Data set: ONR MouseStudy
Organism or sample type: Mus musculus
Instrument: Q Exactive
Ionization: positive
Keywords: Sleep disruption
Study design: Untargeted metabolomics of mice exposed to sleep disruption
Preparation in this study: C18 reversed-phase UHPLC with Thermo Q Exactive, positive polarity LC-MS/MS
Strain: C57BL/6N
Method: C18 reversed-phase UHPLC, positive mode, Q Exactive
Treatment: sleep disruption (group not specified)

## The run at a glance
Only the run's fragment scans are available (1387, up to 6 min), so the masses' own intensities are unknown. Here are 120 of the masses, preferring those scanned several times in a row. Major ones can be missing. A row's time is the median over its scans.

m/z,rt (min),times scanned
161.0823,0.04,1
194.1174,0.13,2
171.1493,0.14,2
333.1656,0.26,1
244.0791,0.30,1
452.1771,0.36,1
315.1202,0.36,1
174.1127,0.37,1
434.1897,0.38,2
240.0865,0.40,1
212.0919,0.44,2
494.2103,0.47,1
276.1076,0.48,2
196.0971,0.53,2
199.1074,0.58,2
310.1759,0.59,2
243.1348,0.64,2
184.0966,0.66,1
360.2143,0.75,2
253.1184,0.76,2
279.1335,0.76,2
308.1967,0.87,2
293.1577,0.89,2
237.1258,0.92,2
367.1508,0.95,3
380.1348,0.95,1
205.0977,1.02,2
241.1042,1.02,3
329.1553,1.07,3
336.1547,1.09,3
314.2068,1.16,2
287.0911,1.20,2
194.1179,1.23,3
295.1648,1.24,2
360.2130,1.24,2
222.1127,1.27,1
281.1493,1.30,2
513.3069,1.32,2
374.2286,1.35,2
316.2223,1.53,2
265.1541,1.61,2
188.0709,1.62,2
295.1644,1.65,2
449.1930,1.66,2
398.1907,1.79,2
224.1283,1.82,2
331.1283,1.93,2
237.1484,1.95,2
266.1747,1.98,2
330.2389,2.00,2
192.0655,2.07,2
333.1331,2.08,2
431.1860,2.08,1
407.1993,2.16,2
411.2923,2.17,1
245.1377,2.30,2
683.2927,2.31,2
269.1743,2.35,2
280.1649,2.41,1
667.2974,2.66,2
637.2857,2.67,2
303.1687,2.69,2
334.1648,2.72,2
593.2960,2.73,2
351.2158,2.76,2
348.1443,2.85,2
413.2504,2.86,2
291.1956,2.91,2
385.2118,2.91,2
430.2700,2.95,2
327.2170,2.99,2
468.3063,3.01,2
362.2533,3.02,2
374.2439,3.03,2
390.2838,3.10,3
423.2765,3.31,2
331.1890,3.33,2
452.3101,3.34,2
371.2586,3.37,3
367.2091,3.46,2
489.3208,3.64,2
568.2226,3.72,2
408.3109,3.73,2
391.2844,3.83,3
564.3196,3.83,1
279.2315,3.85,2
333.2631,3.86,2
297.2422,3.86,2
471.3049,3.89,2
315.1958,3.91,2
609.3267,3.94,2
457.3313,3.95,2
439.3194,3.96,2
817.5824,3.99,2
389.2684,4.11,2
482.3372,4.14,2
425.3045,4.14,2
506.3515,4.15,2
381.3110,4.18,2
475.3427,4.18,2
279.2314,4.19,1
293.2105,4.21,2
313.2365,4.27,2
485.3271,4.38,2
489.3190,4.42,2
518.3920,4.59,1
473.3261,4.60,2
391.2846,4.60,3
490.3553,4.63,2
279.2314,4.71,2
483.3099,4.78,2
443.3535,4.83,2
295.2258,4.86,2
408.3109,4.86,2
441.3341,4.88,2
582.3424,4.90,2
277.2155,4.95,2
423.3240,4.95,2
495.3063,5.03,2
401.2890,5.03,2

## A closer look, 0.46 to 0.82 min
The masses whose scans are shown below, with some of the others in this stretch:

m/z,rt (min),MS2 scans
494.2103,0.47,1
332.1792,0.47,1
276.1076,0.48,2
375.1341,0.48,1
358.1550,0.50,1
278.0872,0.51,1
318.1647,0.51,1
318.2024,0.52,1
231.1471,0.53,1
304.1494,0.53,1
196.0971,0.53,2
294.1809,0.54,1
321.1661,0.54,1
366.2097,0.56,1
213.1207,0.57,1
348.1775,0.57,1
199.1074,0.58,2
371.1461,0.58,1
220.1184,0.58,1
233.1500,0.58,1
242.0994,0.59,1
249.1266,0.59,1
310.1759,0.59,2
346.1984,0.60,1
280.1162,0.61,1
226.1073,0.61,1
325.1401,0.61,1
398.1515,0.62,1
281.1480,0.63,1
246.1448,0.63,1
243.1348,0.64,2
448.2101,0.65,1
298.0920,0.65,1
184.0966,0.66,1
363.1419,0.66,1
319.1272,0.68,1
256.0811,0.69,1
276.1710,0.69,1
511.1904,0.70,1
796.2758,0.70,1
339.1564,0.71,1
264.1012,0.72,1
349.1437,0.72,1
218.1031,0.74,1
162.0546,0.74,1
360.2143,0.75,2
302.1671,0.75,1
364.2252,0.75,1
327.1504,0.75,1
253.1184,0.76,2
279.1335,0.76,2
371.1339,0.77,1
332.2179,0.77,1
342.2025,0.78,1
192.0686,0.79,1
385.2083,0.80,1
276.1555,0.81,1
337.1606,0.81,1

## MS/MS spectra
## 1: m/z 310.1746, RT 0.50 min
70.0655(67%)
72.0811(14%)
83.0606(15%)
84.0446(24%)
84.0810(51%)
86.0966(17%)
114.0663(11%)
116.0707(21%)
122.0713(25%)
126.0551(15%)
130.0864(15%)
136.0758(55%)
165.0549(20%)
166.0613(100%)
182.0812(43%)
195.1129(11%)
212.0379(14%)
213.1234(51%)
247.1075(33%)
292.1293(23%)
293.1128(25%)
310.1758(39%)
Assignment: Tentatively Pro-Pro-Pro, O=C(O)C1CCCN1C(=O)C1CCCN1C(=O)C1CCCN1 or a related isomer (C15H23N3O4, [M+H]+). Likely class: Polypeptides.
Assigned peaks:
- 310.1758: C15H24N3O4+ precursor
- 247.1075: C13H15N2O3+
- 213.1234: C10H17N2O3+ (C5H7NO lost)
- 195.1129: C10H15N2O2+
- 182.0812: C9H12NO3+
- 166.0613: C7H8N3O2+
- 165.0549: C9H9O3+
- 136.0758: C8H10NO+
- 130.0864: C6H12NO2+
- 126.0551: C6H8NO2+
- 122.0713: C6H8N3+
- 116.0707: C5H10NO2+
- 114.0663: C4H8N3O+
- 86.0966: C5H12N+
- 84.0810: C5H10N+
- 84.0446: C4H6NO+
- 83.0606: C4H7N2+
- 72.0811: C4H10N+
- 70.0655: C4H8N+

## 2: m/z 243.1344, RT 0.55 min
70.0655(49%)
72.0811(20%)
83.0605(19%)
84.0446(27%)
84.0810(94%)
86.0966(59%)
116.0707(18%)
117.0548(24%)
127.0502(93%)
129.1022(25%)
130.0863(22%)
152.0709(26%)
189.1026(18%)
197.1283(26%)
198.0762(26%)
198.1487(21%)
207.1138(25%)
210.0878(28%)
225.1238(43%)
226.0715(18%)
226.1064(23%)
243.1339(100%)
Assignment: Likely formula C11H18N2O4 ([M+H]+, ion C11H19N2O4+).
Assigned peaks:
- 243.1339: C11H19N2O4+ precursor
- 226.1064: C11H16NO4+ (NH3 lost)
- 225.1238: C11H17N2O3+ (H2O lost)
- 210.0878: C11H14O4+•
- 207.1138: C11H15N2O2+ (2 H2O lost)
- 198.0762: C9H12NO4+ (C2H7N lost)
- 197.1283: C10H17N2O2+ (CH2O2 lost)
- 189.1026: C11H13N2O+ (3 H2O lost)
- 152.0709: C8H10NO2+ (C3H9NO2 lost)
- 130.0863: C6H12NO2+
- 129.1022: C6H13N2O+
- 127.0502: C5H7N2O2+
- 117.0548: C5H9O3+
- 116.0707: C5H10NO2+
- 86.0966: C5H12N+
- 84.0810: C5H10N+
- 84.0446: C4H6NO+
- 83.0605: C4H7N2+
- 72.0811: C4H10N+
- 70.0655: C4H8N+

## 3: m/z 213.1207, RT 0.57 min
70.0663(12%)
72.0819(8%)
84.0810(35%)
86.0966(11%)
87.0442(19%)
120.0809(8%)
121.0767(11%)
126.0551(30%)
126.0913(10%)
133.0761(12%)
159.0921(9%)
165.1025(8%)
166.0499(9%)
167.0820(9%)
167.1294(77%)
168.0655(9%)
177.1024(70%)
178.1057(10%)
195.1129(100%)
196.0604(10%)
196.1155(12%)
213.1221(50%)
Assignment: Small ions: 87.0442 C4H7O2+, 86.0966 C5H12N+, 84.0810 C5H10N+. Commonly read as 84.0810 (lysine or pipecolate immonium), though other structures fit. No formula scored well. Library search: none.

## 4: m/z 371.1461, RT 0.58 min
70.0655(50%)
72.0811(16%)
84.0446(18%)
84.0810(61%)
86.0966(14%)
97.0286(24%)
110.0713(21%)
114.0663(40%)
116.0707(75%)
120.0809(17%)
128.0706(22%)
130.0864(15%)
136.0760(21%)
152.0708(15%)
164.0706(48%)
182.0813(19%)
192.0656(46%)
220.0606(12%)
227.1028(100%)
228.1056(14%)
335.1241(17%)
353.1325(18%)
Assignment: Tentative composition C16H23N2O8+.
Assigned peaks:
- 353.1325: C16H21N2O7+ (H2O lost)
- 335.1241: C16H19N2O6+ (2 H2O lost)
- 227.1028: C10H15N2O4+
- 220.0606: C11H10NO4+
- 192.0656: C10H10NO3+
- 182.0813: C9H12NO3+
- 164.0706: C9H10NO2+
- 152.0708: C8H10NO2+
- 136.0760: C8H10NO+
- 130.0864: C6H12NO2+
- 128.0706: C6H10NO2+
- 120.0809: C8H10N+
- 116.0707: C5H10NO2+
- 97.0286: C5H5O2+
- 86.0966: C5H12N+
- 84.0810: C5H10N+
- 84.0446: C4H6NO+
- 72.0811: C4H10N+
- 70.0655: C4H8N+

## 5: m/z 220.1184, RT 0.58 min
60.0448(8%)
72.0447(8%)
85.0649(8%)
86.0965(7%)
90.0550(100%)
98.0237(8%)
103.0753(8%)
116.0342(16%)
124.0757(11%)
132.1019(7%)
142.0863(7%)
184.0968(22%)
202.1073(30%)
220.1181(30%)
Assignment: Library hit: pantothenic acid; C9H17NO5; [M+H]+; CC(C)(CO)C(O)C(=O)NCCC(=O)O.
Assigned peaks:
- 220.1181: C9H18NO5+ precursor
- 202.1073: C9H16NO4+ (H2O lost)
- 184.0968: C9H14NO3+ (2 H2O lost)
- 142.0863: C7H12NO2+ (C2H6O3 lost)
- 124.0757: C7H10NO+
- 116.0342: C4H6NO3+ from *C(=O)NCCC(=O)O
- 103.0753: C5H11O2+ from *C(O)C(C)(C)CO
- 98.0237: C4H4NO2+
- 90.0550: C3H8NO2+
- 86.0965: C5H12N+
- 85.0649: C5H9O+
- 72.0447: C3H6NO+

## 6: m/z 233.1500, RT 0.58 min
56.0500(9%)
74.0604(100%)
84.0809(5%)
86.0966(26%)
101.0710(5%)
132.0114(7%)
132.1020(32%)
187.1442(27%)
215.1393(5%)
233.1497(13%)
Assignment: Likely formula C10H20N2O4 ([M+H]+, ion C10H21N2O4+). Likely class: Carboxylic acids and derivatives.
Assigned peaks:
- 233.1497: C10H21N2O4+ precursor
- 215.1393: C10H19N2O3+ (H2O lost)
- 187.1442: C9H19N2O2+ (CH2O2 lost)
- 132.1020: C6H14NO2+
- 101.0710: C4H9N2O+
- 86.0966: C5H12N+
- 84.0809: C5H10N+
- 74.0604: C3H8NO+
- 56.0500: C3H6N+

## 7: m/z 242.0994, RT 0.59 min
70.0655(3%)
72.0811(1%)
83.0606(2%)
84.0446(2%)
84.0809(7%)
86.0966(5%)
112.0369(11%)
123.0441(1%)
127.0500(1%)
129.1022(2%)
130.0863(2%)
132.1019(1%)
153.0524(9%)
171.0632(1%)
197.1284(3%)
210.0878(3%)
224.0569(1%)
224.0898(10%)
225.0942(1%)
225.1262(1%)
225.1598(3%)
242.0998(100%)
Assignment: Appears at about the same time as scan 5, and together they fit one molecule, C9H17NO5, as [M+H]+ there and [M+Na]+ here. [M+Na]+ of C9H17NO5, probably pantothenic acid, CC(C)(CO)C(O)C(=O)NCCC(=O)O. This scan alone may not settle the call.
Chance of each structure for C9H17NO5 [M+Na]+:
- 0.73 pantothenic acid, CC(C)(CO)C(O)C(=O)NCCC(=O)O
- 0.27 other
Assigned peaks:
- 242.0998: C9H17NNaO5+ precursor
- 224.0898: C9H15NNaO4+ (H2O lost)
- 171.0632: C6H12NaO4+ (C3H5NO lost)
- 153.0524: C6H10NaO3+ (C3H7NO2 lost)
- 132.1019: C6H14NO2+
- 130.0863: C6H12NO2+
- 123.0441: C7H7O2+
- 112.0369: C3H7NNaO2+
- 86.0966: C5H12N+
- 84.0809: C5H10N+
- 84.0446: C4H6NO+
- 72.0811: C4H10N+
- 70.0655: C4H8N+

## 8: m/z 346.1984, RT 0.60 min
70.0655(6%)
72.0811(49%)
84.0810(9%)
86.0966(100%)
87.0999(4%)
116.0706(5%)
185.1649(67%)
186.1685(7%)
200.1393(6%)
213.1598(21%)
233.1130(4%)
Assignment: Likely formula C15H27N3O6 ([M+H]+, ion C15H28N3O6+).
Chance of each structure for C15H27N3O6 [M+H]+:
- 0.11 Val-Leu-Asp, CC(C)CC(NC(=O)C(N)C(C)C)C(=O)NC(CC(=O)O)C(=O)O
- 0.05 Val-Ile-Asp, CCC(C)C(NC(=O)C(N)C(C)C)C(=O)NC(CC(=O)O)C(=O)O
- 0.03 Leu-Val-Asp, CC(C)CC(N)C(=O)NC(C(=O)NC(CC(=O)O)C(=O)O)C(C)C
- 0.81 other
Assigned peaks:
- 233.1130: C9H17N2O5+
- 213.1598: C11H21N2O2+
- 200.1393: C9H18N3O2+
- 185.1649: C10H21N2O+
- 116.0706: C5H10NO2+
- 86.0966: C5H12N+
- 84.0810: C5H10N+
- 72.0811: C4H10N+
- 70.0655: C4H8N+

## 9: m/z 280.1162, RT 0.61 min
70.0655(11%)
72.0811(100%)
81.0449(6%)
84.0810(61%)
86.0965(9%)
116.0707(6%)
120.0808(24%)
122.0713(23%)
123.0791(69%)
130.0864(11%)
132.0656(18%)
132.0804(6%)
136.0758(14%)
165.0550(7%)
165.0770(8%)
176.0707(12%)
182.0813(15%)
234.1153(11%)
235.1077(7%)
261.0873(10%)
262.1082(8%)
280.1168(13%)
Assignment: Likely formula C14H17NO5 ([M+H]+, ion C14H18NO5+).
Assigned peaks:
- 280.1168: C14H18NO5+ precursor
- 262.1082: C14H16NO4+ (H2O lost)
- 182.0813: C9H12NO3+ (C5H6O2 lost)
- 176.0707: C10H10NO2+
- 165.0550: C9H9O3+
- 136.0758: C8H10NO+
- 132.0804: C9H10N+
- 132.0656: C5H10NO3+
- 130.0864: C6H12NO2+
- 120.0808: C8H10N+
- 116.0707: C5H10NO2+
- 86.0965: C5H12N+
- 84.0810: C5H10N+
- 72.0811: C4H10N+
- 70.0655: C4H8N+

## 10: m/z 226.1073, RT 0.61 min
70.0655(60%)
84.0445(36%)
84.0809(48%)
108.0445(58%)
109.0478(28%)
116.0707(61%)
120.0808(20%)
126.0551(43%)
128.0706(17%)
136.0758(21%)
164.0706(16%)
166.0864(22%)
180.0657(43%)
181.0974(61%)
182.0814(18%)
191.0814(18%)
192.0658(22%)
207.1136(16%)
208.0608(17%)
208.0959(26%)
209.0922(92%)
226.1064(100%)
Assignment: Elutes with scan 2, and together they fit one molecule, C11H18N2O4, as [M+H]+ there and [M+H-NH3]+ here. That would make the ion C11H16NO4+.
Assigned peaks:
- 226.1064: C11H16NO4+ precursor
- 208.0959: C11H14NO3+ (H2O lost)
- 192.0658: C10H10NO3+
- 182.0814: C9H12NO3+ (C2H4O lost)
- 180.0657: C9H10NO3+ (C2H6O lost)
- 166.0864: C9H12NO2+ (C2H4O2 lost)
- 164.0706: C9H10NO2+ (C2H6O2 lost)
- 136.0758: C8H10NO+ (C3H6O3 lost)
- 128.0706: C6H10NO2+ (C5H6O2 lost)
- 126.0551: C6H8NO2+
- 120.0808: C8H10N+
- 116.0707: C5H10NO2+
- 108.0445: C6H6NO+
- 84.0809: C5H10N+
- 84.0445: C4H6NO+
- 70.0655: C4H8N+

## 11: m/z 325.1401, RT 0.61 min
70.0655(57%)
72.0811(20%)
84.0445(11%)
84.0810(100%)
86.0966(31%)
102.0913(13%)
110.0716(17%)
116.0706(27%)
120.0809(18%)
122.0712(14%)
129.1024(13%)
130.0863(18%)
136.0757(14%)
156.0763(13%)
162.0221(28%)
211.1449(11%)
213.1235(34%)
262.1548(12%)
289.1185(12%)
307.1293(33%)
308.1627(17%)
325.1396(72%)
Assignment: Tentative composition C15H21N2O6+. This scan alone may not settle the call.
Assigned peaks:
- 325.1396: C15H21N2O6+ precursor
- 307.1293: C15H19N2O5+ (H2O lost)
- 289.1185: C15H17N2O4+ (2 H2O lost)
- 213.1235: C10H17N2O3+
- 211.1449: C11H19N2O2+
- 136.0757: C8H10NO+
- 130.0863: C6H12NO2+
- 129.1024: C6H13N2O+
- 120.0809: C8H10N+
- 116.0706: C5H10NO2+
- 102.0913: C5H12NO+
- 86.0966: C5H12N+
- 84.0810: C5H10N+
- 84.0445: C4H6NO+
- 72.0811: C4H10N+
- 70.0655: C4H8N+

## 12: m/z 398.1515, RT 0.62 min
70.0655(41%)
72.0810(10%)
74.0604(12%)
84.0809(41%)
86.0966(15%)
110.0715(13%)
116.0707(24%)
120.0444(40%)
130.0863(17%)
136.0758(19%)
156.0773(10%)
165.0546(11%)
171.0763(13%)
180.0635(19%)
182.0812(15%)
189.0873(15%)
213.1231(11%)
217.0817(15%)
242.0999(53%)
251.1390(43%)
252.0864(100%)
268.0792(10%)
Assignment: Tentative composition C15H25N3NaO8+. This ion alone may not settle the call.
Assigned peaks:
- 252.0864: C12H14NO5+
- 251.1390: C13H19N2O3+
- 242.0999: C9H17NNaO5+
- 217.0817: C8H13N2O5+
- 213.1231: C10H17N2O3+
- 189.0873: C7H13N2O4+
- 182.0812: C9H12NO3+
- 180.0635: C7H11NNaO3+
- 171.0763: C7H11N2O3+
- 165.0546: C9H9O3+
- 156.0773: C6H10N3O2+
- 136.0758: C8H10NO+
- 130.0863: C6H12NO2+
- 120.0444: C7H6NO+
- 116.0707: C5H10NO2+
- 110.0715: C5H8N3+
- 86.0966: C5H12N+
- 84.0809: C5H10N+
- 74.0604: C3H8NO+
- 72.0810: C4H10N+
- 70.0655: C4H8N+

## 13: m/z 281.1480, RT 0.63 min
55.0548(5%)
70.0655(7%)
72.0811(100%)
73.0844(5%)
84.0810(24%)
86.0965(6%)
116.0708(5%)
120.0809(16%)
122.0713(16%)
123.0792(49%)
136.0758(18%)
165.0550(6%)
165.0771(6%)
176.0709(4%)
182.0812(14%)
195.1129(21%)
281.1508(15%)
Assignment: Likely Val-Tyr, CC(C)C(N)C(=O)NC(Cc1ccc(O)cc1)C(=O)O or a close isomer (C14H20N2O4, [M+H]+).
Assigned peaks:
- 281.1508: C14H21N2O4+ precursor
- 195.1129: C10H15N2O2+ (C4H6O2 lost)
- 182.0812: C9H12NO3+ (C5H9NO lost)
- 176.0709: C10H10NO2+
- 165.0550: C9H9O3+
- 136.0758: C8H10NO+
- 120.0809: C8H10N+
- 116.0708: C5H10NO2+
- 86.0965: C5H12N+
- 84.0810: C5H10N+
- 72.0811: C4H10N+
- 70.0655: C4H8N+
- 55.0548: C4H7+

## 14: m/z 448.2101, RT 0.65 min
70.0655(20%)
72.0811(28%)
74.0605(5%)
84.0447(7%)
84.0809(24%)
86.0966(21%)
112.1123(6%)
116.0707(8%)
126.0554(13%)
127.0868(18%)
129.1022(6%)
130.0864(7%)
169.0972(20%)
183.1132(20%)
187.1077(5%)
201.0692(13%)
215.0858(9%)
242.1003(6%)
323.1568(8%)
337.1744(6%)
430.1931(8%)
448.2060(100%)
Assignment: Small ions: 126.0554 C6H8NO2+, 116.0707 C5H10NO2+, 112.1123 C7H14N+, 86.0966 C5H12N+, 84.0809 C5H10N+, 84.0447 C4H6NO+, 74.0605 C3H8NO+, 72.0811 C4H10N+, 70.0655 C4H8N+. Commonly read as 86.0966 (leucine or isoleucine immonium), 84.0809 (lysine or pipecolate immonium), 84.0447 (glutamate or glutamine fragment), though other structures fit. Tentative formulas, best first: C19H34N3O7S+ 0.13. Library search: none.

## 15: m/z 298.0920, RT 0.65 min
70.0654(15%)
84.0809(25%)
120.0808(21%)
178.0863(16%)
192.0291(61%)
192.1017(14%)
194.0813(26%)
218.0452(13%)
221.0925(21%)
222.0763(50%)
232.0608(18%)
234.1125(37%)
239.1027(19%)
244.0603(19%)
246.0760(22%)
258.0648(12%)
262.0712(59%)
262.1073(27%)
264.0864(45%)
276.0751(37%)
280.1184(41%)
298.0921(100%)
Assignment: Tentative composition C13H16NO7+.
Assigned peaks:
- 298.0921: C13H16NO7+ precursor
- 262.0712: C13H12NO5+ (2 H2O lost)
- 244.0603: C13H10NO4+ (3 H2O lost)
- 232.0608: C12H10NO4+
- 222.0763: C11H12NO4+ (C2H4O3 lost)
- 218.0452: C11H8NO4+
- 194.0813: C10H12NO3+
- 192.1017: C11H14NO2+
- 192.0291: C9H6NO4+
- 178.0863: C10H12NO2+
- 120.0808: C8H10N+
- 84.0809: C5H10N+
- 70.0654: C4H8N+

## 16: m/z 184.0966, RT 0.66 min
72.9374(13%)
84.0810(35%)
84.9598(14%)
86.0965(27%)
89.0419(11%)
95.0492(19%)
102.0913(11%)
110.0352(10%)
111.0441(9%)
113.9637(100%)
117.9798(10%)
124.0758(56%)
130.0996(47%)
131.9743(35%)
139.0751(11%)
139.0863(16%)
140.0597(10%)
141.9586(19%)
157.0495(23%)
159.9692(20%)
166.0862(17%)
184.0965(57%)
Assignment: The ion is C9H14NO3+.

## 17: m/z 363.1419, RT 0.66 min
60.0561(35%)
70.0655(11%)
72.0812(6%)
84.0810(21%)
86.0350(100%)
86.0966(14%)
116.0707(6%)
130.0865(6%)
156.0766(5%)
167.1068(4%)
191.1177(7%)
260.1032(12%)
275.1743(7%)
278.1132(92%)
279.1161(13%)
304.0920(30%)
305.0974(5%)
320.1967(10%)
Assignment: Small ions: 130.0865 C6H12NO2+, 116.0707 C5H10NO2+, 86.0966 C5H12N+, 84.0810 C5H10N+, 72.0812 C4H10N+, 70.0655 C4H8N+. Commonly read as 84.0810 (lysine or pipecolate immonium), though other structures fit. No formula scored well. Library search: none.

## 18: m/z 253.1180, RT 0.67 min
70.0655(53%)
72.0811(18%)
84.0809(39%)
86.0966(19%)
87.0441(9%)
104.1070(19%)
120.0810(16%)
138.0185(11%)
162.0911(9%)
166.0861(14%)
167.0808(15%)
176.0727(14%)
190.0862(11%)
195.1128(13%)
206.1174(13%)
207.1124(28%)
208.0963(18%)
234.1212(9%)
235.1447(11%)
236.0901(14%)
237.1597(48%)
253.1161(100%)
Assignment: Losses from the precursor: CH3NO to 208.0963, CH2O2 to 207.1124. Small ions: 120.0810 C8H10N+, 104.1070 C5H14NO+, 87.0441 C4H7O2+, 86.0966 C5H12N+, 84.0809 C5H10N+, 72.0811 C4H10N+, 70.0655 C4H8N+. Commonly read as 120.0810 (phenylalanine immonium), 104.1070 (choline), 86.0966 (leucine or isoleucine immonium), though other structures fit. No formula scored well. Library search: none.

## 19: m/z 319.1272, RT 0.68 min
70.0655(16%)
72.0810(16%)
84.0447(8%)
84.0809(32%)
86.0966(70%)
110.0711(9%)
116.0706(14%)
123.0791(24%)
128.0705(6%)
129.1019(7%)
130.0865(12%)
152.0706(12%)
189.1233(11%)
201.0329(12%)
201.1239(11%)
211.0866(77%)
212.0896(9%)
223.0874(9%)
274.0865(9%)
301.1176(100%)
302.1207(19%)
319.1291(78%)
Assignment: Likely formula C16H18N2O5 ([M+H]+, ion C16H19N2O5+).
Chance of each structure for C16H18N2O5 [M+H]+:
- 0.11 1-(9H-pyrido[3,4-b]indol-1-yl)pentane-1,2,3,4,5-pentol, OCC(O)C(O)C(O)C(O)c1nccc2c1[nH]c1ccccc12 (in silico)
- 0.06 OCc1cc2c([nH]c3ccccc32)c(C(O)C(O)C(O)CO)n1
- 0.04 1-(1H-perimidin-2-yl)pentane-1,2,3,4,5-pentol, OCC(O)C(O)C(O)C(O)C1=Nc2cccc3cccc(c23)N1
- 0.79 other
Assigned peaks:
- 319.1291: C16H19N2O5+ precursor
- 301.1176: C16H17N2O4+ (H2O lost)
- 223.0874: C14H11N2O+
- 211.0866: C13H11N2O+
- 152.0706: C8H10NO2+
- 130.0865: C6H12NO2+
- 129.1019: C6H13N2O+
- 128.0705: C6H10NO2+
- 116.0706: C5H10NO2+
- 86.0966: C5H12N+
- 84.0809: C5H10N+
- 84.0447: C4H6NO+
- 72.0810: C4H10N+
- 70.0655: C4H8N+

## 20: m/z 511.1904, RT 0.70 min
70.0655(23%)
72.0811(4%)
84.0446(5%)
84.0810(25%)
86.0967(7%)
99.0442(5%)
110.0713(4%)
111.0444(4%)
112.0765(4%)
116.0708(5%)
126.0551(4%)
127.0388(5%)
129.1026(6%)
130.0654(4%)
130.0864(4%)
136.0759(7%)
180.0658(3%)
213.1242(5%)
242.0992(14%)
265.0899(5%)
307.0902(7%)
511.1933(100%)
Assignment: Small ions: 130.0654 C9H8N+, 129.1026 C6H13N2O+, 116.0708 C5H10NO2+, 112.0765 C6H10NO+, 111.0444 C6H7O2+, 86.0967 C5H12N+, 84.0810 C5H10N+, 84.0446 C4H6NO+, 72.0811 C4H10N+, 70.0655 C4H8N+. Commonly read as 130.0654 (indole methylene), 86.0967 (leucine or isoleucine immonium), 84.0810 (lysine or pipecolate immonium), though other structures fit. No formula scored well. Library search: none.

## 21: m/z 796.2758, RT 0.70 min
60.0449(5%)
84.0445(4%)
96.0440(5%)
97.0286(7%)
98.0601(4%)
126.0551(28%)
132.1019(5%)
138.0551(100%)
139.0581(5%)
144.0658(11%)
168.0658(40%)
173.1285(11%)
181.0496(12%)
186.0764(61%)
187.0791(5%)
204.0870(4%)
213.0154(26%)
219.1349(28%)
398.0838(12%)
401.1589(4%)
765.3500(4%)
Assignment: Small ions: 144.0658 C6H10NO3+, 60.0449 C2H6NO+. No formula scored well. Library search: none.

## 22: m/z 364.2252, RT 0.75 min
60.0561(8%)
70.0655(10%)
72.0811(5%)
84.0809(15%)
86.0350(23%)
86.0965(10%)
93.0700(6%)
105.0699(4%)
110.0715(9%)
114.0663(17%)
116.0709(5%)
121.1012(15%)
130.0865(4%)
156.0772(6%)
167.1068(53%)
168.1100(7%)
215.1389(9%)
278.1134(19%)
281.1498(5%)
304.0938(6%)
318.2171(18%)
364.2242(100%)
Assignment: Small ions: 130.0865 C6H12NO2+, 116.0709 C5H10NO2+, 105.0699 C8H9+, 93.0700 C7H9+, 86.0965 C5H12N+, 84.0809 C5H10N+, 72.0811 C4H10N+, 70.0655 C4H8N+. Commonly read as 86.0965 (leucine or isoleucine immonium), 84.0809 (lysine or pipecolate immonium), 70.0655 (proline immonium), though other structures fit. Tentative formulas, best first: C19H30N3O4+ 0.22. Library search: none.

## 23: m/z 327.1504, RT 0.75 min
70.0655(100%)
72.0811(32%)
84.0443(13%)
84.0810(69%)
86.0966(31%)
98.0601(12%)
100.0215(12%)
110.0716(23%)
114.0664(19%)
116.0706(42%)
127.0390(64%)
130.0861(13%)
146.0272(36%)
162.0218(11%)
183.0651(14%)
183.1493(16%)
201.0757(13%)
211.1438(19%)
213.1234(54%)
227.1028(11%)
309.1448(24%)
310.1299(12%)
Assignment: Small ions: 116.0706 C5H10NO2+, 86.0966 C5H12N+, 84.0810 C5H10N+, 84.0443 C4H6NO+, 72.0811 C4H10N+, 70.0655 C4H8N+. Commonly read as 86.0966 (leucine or isoleucine immonium), 84.0810 (lysine or pipecolate immonium), 70.0655 (proline immonium), though other structures fit. No formula scored well. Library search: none.

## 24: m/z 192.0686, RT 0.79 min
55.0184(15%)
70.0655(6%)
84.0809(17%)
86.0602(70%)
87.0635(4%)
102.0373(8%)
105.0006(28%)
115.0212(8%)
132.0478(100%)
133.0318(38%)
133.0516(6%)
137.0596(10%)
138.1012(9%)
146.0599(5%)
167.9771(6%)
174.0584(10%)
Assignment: [M+H]+ of C7H13NO3S, probably 3-(2-acetamidoethylsulfanyl)propanoic acid, CC(=O)NCCSCCC(=O)O. Likely class: Carboxylic acids and derivatives.
Chance of each structure for C7H13NO3S [M+H]+:
- 0.71 3-(2-acetamidoethylsulfanyl)propanoic acid, CC(=O)NCCSCCC(=O)O
- 0.29 other
Assigned peaks:
- 174.0584: C7H12NO2S+ (H2O lost)
- 133.0318: C5H9O2S+ from *CCSCCC(=O)O
- 132.0478: C5H10NOS+ from *CSCCNC(C)=O
- 115.0212: C5H7OS+ (C2H7NO2 lost)
- 105.0006: C3H5O2S+ (C4H9NO lost)
- 102.0373: C4H8NS+ (C3H6O3 lost)
- 86.0602: C4H8NO+ from *CCNC(C)=O
- 84.0809: C5H10N+
- 70.0655: C4H8N+
- 55.0184: C3H3O+

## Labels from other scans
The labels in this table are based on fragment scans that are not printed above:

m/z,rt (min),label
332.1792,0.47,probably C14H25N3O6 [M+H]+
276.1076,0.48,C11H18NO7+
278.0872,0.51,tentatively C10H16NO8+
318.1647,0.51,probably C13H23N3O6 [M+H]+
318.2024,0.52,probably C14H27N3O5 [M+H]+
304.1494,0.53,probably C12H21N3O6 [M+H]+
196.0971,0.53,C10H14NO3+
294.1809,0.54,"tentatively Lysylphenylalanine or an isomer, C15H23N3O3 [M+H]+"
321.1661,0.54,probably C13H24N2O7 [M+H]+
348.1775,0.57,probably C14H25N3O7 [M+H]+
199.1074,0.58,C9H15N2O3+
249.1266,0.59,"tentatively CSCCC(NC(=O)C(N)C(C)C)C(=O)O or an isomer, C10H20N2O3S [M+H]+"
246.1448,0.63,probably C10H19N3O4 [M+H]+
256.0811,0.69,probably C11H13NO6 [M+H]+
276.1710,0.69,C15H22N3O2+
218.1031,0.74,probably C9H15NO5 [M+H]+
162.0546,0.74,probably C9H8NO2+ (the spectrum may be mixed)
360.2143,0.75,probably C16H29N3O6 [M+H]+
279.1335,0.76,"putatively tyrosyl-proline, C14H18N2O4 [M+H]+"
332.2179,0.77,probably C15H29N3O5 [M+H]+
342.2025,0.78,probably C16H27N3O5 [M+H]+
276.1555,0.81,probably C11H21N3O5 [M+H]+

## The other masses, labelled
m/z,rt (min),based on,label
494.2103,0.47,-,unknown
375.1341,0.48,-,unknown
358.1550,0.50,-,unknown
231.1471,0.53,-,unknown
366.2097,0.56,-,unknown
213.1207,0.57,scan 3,unknown
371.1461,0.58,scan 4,tentatively C16H23N2O8+
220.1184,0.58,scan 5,"putatively pantothenic acid, C9H17NO5 [M+H]+"
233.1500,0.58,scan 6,probably C10H20N2O4 [M+H]+
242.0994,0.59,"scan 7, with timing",probably [M+Na]+ of the molecule that gives 220.1184 (putatively pantothenic acid)
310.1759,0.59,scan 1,"tentatively Pro-Pro-Pro or an isomer, C15H23N3O4 [M+H]+"
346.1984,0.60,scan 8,probably C15H27N3O6 [M+H]+
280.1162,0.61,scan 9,probably C14H17NO5 [M+H]+
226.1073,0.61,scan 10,probably C11H15NO4 [M+H]+
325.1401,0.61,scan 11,tentatively C15H21N2O6+
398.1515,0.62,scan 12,tentatively C15H25N3NaO8+
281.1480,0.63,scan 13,"likely Val-Tyr or an isomer, C14H20N2O4 [M+H]+"
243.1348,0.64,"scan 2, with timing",probably [M+NH4]+ of the molecule that gives 226.1073 (C11H15NO4)
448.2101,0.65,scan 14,unknown
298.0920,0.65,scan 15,tentatively C13H16NO7+
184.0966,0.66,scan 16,probably C9H14NO3+
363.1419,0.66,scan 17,unknown
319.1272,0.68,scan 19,probably C16H18N2O5 [M+H]+
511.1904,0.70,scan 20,unknown
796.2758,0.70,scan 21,unknown
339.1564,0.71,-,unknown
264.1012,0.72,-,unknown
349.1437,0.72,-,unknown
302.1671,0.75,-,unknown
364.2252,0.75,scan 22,unknown
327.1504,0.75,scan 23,unknown
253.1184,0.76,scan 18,unknown
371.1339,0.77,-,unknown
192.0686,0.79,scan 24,"likely 3-(2-acetamidoethylsulfanyl)propanoic acid, C7H13NO3S [M+H]+"
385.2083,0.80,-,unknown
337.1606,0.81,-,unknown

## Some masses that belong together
- At 0.58 min, 2 masses probably come from one molecule, putatively pantothenic acid (C9H17NO5): 220.1184 [M+H]+ and 242.0994 [M+Na]+.
- At 0.61 min, 2 masses probably come from one molecule, C11H15NO4: 226.1073 [M+H]+ and 243.1348 [M+NH4]+.